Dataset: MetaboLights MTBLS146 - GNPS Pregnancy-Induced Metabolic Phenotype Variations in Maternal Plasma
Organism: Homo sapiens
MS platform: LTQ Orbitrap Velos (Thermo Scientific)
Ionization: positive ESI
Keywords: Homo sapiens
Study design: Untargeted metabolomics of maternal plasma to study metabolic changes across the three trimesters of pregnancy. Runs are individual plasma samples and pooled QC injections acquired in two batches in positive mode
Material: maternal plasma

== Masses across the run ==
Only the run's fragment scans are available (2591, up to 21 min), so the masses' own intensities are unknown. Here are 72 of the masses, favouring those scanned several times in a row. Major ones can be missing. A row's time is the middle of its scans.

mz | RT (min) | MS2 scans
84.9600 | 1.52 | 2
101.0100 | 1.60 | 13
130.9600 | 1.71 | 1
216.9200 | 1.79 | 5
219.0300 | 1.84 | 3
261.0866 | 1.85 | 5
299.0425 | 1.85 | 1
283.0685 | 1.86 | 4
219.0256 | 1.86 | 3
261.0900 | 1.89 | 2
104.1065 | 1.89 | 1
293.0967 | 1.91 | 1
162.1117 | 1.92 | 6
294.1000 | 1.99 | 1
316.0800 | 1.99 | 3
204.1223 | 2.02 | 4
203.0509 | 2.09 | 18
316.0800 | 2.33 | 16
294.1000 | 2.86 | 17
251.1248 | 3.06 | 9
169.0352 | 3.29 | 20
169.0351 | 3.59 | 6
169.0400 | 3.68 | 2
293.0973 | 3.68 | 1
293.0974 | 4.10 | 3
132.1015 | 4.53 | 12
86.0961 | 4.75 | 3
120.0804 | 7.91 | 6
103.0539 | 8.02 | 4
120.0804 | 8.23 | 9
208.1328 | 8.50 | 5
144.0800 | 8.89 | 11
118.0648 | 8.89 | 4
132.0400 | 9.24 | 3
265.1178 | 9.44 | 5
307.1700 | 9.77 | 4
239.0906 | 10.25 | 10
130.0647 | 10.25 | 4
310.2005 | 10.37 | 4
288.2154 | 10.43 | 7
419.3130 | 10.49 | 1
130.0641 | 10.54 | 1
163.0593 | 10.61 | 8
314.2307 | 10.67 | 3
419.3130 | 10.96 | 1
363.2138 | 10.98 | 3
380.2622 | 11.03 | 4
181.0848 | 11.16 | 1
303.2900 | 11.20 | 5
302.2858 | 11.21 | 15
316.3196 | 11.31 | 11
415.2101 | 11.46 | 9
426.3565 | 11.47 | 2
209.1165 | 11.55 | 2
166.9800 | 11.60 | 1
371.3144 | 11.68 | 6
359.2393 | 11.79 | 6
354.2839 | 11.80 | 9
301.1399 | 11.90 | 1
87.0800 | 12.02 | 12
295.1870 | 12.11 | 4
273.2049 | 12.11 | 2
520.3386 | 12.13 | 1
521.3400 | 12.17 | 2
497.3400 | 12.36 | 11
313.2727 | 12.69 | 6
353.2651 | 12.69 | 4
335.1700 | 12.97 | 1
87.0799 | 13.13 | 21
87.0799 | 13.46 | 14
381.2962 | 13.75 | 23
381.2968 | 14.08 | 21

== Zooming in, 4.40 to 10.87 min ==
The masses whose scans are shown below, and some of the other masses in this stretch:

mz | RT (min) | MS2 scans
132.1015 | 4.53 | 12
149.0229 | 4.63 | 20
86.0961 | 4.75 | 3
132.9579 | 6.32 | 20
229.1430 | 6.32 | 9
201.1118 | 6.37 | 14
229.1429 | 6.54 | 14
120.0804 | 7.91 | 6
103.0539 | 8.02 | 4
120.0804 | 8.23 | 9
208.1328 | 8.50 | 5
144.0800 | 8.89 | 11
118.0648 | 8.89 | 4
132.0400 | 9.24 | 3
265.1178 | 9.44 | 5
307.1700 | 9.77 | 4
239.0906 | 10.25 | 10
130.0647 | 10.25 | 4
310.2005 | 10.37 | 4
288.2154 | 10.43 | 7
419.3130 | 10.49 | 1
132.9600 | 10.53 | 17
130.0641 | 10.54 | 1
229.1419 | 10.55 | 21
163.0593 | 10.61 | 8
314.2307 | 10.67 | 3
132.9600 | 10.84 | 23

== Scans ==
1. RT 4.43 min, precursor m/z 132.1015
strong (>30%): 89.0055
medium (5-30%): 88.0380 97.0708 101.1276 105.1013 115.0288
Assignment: Ion formula probably C6H14NO2+. This scan alone may not settle the call. Much of the strong signal is not assigned to this ion.

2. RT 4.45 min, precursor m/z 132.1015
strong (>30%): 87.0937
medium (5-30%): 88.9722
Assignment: Ion formula probably C6H14NO2+. Much of the strong signal is not assigned to this ion.

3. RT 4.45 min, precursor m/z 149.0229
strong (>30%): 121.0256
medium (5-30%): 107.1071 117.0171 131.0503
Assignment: Ion formula probably C8H5O3+. This scan alone may not settle the call.

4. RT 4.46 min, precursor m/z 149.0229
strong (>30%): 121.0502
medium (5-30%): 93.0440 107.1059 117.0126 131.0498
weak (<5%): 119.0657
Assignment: Ion formula probably C8H5O3+. This scan alone may not settle the call. Much of the strong signal is not assigned to this ion.

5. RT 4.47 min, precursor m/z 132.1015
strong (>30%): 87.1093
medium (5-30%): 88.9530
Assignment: Ion formula probably C6H14NO2+. Much of the strong signal is not assigned to this ion.

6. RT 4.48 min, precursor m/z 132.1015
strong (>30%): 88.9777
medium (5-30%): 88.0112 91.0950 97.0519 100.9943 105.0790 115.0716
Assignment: Ion formula probably C6H14NO2+. Much of the strong signal is not assigned to this ion.

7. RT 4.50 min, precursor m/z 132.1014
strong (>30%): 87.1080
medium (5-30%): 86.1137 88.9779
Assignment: Ion formula probably C6H14NO2+. This scan alone may not settle the call. Much of the strong signal is not assigned to this ion.

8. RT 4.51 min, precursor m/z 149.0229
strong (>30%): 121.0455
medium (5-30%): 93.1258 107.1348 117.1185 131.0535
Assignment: Ion formula probably C8H5O3+. This scan alone may not settle the call. Much of the strong signal is not assigned to this ion.

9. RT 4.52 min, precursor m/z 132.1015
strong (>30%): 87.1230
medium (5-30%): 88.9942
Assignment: Ion formula probably C6H14NO2+. Much of the strong signal is not assigned to this ion.

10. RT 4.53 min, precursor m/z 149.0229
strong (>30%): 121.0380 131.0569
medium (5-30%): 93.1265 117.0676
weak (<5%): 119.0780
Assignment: Ion formula probably C8H5O3+. This scan alone may not settle the call. Much of the strong signal is not assigned to this ion.

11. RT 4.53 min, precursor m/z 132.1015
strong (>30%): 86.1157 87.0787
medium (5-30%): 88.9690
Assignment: Ion formula probably C6H14NO2+. Much of the strong signal is not assigned to this ion.

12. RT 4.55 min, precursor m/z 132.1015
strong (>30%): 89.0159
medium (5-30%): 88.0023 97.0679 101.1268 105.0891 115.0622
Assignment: Ion formula probably C6H14NO2+. This scan alone may not settle the call. Much of the strong signal is not assigned to this ion.

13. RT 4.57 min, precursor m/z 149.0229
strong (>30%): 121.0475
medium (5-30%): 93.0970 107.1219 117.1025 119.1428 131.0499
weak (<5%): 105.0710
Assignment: Ion formula probably C8H5O3+. This scan alone may not settle the call. Much of the strong signal is not assigned to this ion.

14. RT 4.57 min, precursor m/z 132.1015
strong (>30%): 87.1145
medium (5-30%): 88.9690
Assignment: Ion formula probably C6H14NO2+. Much of the strong signal is not assigned to this ion.

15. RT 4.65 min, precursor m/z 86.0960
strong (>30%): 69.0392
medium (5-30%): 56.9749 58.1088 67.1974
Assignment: Ion formula probably C5H12N+. This scan alone may not settle the call. Much of the strong signal is not assigned to this ion.

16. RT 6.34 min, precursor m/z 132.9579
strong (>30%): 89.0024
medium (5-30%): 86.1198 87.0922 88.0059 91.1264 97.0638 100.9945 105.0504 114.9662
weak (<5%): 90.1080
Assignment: Likely inorganic or metal-containing ion. This scan alone may not settle the call.

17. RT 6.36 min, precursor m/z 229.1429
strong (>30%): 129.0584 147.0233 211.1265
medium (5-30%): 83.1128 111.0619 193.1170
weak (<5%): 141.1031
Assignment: Ion formula probably C12H21O4+. This scan alone may not settle the call. Much of the strong signal is not assigned to this ion.

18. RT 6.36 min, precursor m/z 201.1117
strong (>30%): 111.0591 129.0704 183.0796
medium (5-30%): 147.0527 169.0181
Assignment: Ion formula probably C10H17O4+. This scan alone may not settle the call. Much of the strong signal is not assigned to this ion.

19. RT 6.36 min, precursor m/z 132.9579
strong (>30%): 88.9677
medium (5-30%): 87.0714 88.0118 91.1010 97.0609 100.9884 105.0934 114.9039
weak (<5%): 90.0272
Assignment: Likely inorganic or metal-containing ion. This scan alone may not settle the call.

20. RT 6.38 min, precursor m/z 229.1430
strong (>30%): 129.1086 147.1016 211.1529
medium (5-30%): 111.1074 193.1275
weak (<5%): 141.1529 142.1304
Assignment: Ion formula probably C12H21O4+. This scan alone may not settle the call. Much of the strong signal is not assigned to this ion.

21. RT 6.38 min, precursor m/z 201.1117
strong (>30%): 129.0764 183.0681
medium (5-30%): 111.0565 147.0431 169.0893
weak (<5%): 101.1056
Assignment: Ion formula probably C10H17O4+. This scan alone may not settle the call. Much of the strong signal is not assigned to this ion.

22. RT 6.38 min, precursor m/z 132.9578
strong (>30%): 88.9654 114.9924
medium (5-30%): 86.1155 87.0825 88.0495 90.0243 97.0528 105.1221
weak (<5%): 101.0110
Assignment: Likely inorganic or metal-containing ion. This scan alone may not settle the call.

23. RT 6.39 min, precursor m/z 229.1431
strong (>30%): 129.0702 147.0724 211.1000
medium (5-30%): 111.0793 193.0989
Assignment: Ion formula probably C12H21O4+. This scan alone may not settle the call. Much of the strong signal is not assigned to this ion.

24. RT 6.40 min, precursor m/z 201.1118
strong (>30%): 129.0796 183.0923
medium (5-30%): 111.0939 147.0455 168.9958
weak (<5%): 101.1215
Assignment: Ion formula probably C10H17O4+. This scan alone may not settle the call. Much of the strong signal is not assigned to this ion.

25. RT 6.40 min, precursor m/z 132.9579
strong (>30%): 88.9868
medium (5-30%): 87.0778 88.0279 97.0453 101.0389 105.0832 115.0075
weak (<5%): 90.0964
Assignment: Likely inorganic or metal-containing ion. This scan alone may not settle the call.

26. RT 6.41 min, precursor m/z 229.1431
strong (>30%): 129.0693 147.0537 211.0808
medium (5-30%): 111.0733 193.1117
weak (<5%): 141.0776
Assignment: The ion is C12H21O4+. This scan alone may not settle the call. Much of the strong signal is not assigned to this ion.

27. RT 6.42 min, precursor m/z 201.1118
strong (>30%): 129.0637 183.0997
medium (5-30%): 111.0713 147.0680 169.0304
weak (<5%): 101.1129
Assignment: Ion formula probably C10H17O4+. This scan alone may not settle the call. Much of the strong signal is not assigned to this ion.

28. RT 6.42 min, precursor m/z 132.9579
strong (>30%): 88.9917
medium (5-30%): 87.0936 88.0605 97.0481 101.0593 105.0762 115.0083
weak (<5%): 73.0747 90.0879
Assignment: Likely inorganic or metal-containing ion. This scan alone may not settle the call.

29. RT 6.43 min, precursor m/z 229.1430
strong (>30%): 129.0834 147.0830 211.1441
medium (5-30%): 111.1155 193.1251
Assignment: Ion formula probably C12H21O4+. This scan alone may not settle the call. Much of the strong signal is not assigned to this ion.

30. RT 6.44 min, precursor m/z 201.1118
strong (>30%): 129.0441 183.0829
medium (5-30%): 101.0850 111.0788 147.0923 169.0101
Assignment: Ion formula probably C10H17O4+. This scan alone may not settle the call. Much of the strong signal is not assigned to this ion.

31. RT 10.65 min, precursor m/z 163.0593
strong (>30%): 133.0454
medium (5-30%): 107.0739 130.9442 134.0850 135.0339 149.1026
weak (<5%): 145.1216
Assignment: Ion formula probably C6H11O5+. This scan alone may not settle the call.

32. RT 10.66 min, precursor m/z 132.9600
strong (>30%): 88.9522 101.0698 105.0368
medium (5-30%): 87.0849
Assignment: Likely inorganic or metal-containing ion. This scan alone may not settle the call.

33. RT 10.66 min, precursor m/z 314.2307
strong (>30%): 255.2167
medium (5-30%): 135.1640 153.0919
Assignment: Ion formula probably C17H32NO4+. This scan alone may not settle the call. Much of the strong signal is not assigned to this ion.

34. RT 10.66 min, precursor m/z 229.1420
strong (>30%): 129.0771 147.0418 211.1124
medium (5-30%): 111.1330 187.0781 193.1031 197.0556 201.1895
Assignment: Ion formula probably C12H21O4+. This scan alone may not settle the call. Much of the strong signal is not assigned to this ion.

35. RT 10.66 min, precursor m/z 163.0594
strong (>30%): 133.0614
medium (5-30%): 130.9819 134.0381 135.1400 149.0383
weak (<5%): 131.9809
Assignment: Ion formula probably C6H11O5+. This scan alone may not settle the call. Much of the strong signal is not assigned to this ion.

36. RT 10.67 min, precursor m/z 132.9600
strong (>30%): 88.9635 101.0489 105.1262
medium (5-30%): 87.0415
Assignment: Likely inorganic or metal-containing ion. This scan alone may not settle the call.

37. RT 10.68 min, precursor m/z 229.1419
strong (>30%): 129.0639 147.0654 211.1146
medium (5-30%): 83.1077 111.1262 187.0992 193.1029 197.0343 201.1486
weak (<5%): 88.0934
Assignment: Ion formula probably C12H21O4+. This scan alone may not settle the call. Much of the strong signal is not assigned to this ion.

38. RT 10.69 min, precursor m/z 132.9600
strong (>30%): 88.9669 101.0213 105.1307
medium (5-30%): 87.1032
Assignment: Likely inorganic or metal-containing ion. This scan alone may not settle the call.

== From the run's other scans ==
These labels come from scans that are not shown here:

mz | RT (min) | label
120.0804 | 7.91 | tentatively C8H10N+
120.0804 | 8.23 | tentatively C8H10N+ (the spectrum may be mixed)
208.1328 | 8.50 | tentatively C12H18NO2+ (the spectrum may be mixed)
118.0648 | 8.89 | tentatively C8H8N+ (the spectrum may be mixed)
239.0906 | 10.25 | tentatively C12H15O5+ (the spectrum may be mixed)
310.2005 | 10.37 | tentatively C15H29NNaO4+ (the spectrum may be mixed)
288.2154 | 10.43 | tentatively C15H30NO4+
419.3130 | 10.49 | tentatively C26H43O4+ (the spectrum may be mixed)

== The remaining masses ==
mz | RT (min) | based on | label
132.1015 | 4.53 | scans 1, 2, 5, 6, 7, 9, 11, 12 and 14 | tentatively C6H14NO2+ (the spectrum may be mixed)
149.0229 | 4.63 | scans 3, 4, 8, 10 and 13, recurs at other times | tentatively C8H5O3+ (perhaps background, or a peak's tail)
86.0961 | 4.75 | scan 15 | tentatively C5H12N+ (the spectrum may be mixed)
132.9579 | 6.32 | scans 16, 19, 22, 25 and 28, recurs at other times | probably an inorganic or metal-containing ion (perhaps background, or a peak's tail)
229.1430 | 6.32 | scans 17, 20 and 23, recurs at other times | tentatively C12H21O4+ (the spectrum may be mixed) (perhaps background, or a peak's tail)
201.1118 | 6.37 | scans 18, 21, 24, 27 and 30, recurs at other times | tentatively C10H17O4+ (the spectrum may be mixed) (perhaps background, or a peak's tail)
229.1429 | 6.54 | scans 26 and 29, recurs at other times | probably C12H21O4+ (the spectrum may be mixed) (perhaps background, or a peak's tail)
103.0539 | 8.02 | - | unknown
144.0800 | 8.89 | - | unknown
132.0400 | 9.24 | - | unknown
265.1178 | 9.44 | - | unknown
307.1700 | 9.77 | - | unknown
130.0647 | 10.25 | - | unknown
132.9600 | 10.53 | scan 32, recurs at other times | probably an inorganic or metal-containing ion (perhaps background, or a peak's tail)
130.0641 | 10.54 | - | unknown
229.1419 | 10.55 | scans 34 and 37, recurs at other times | tentatively C12H21O4+ (the spectrum may be mixed) (perhaps background, or a peak's tail)
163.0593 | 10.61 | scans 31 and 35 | tentatively C6H11O5+
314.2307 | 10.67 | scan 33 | tentatively C17H32NO4+ (the spectrum may be mixed)
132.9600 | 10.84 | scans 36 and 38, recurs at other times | probably an inorganic or metal-containing ion (perhaps background, or a peak's tail)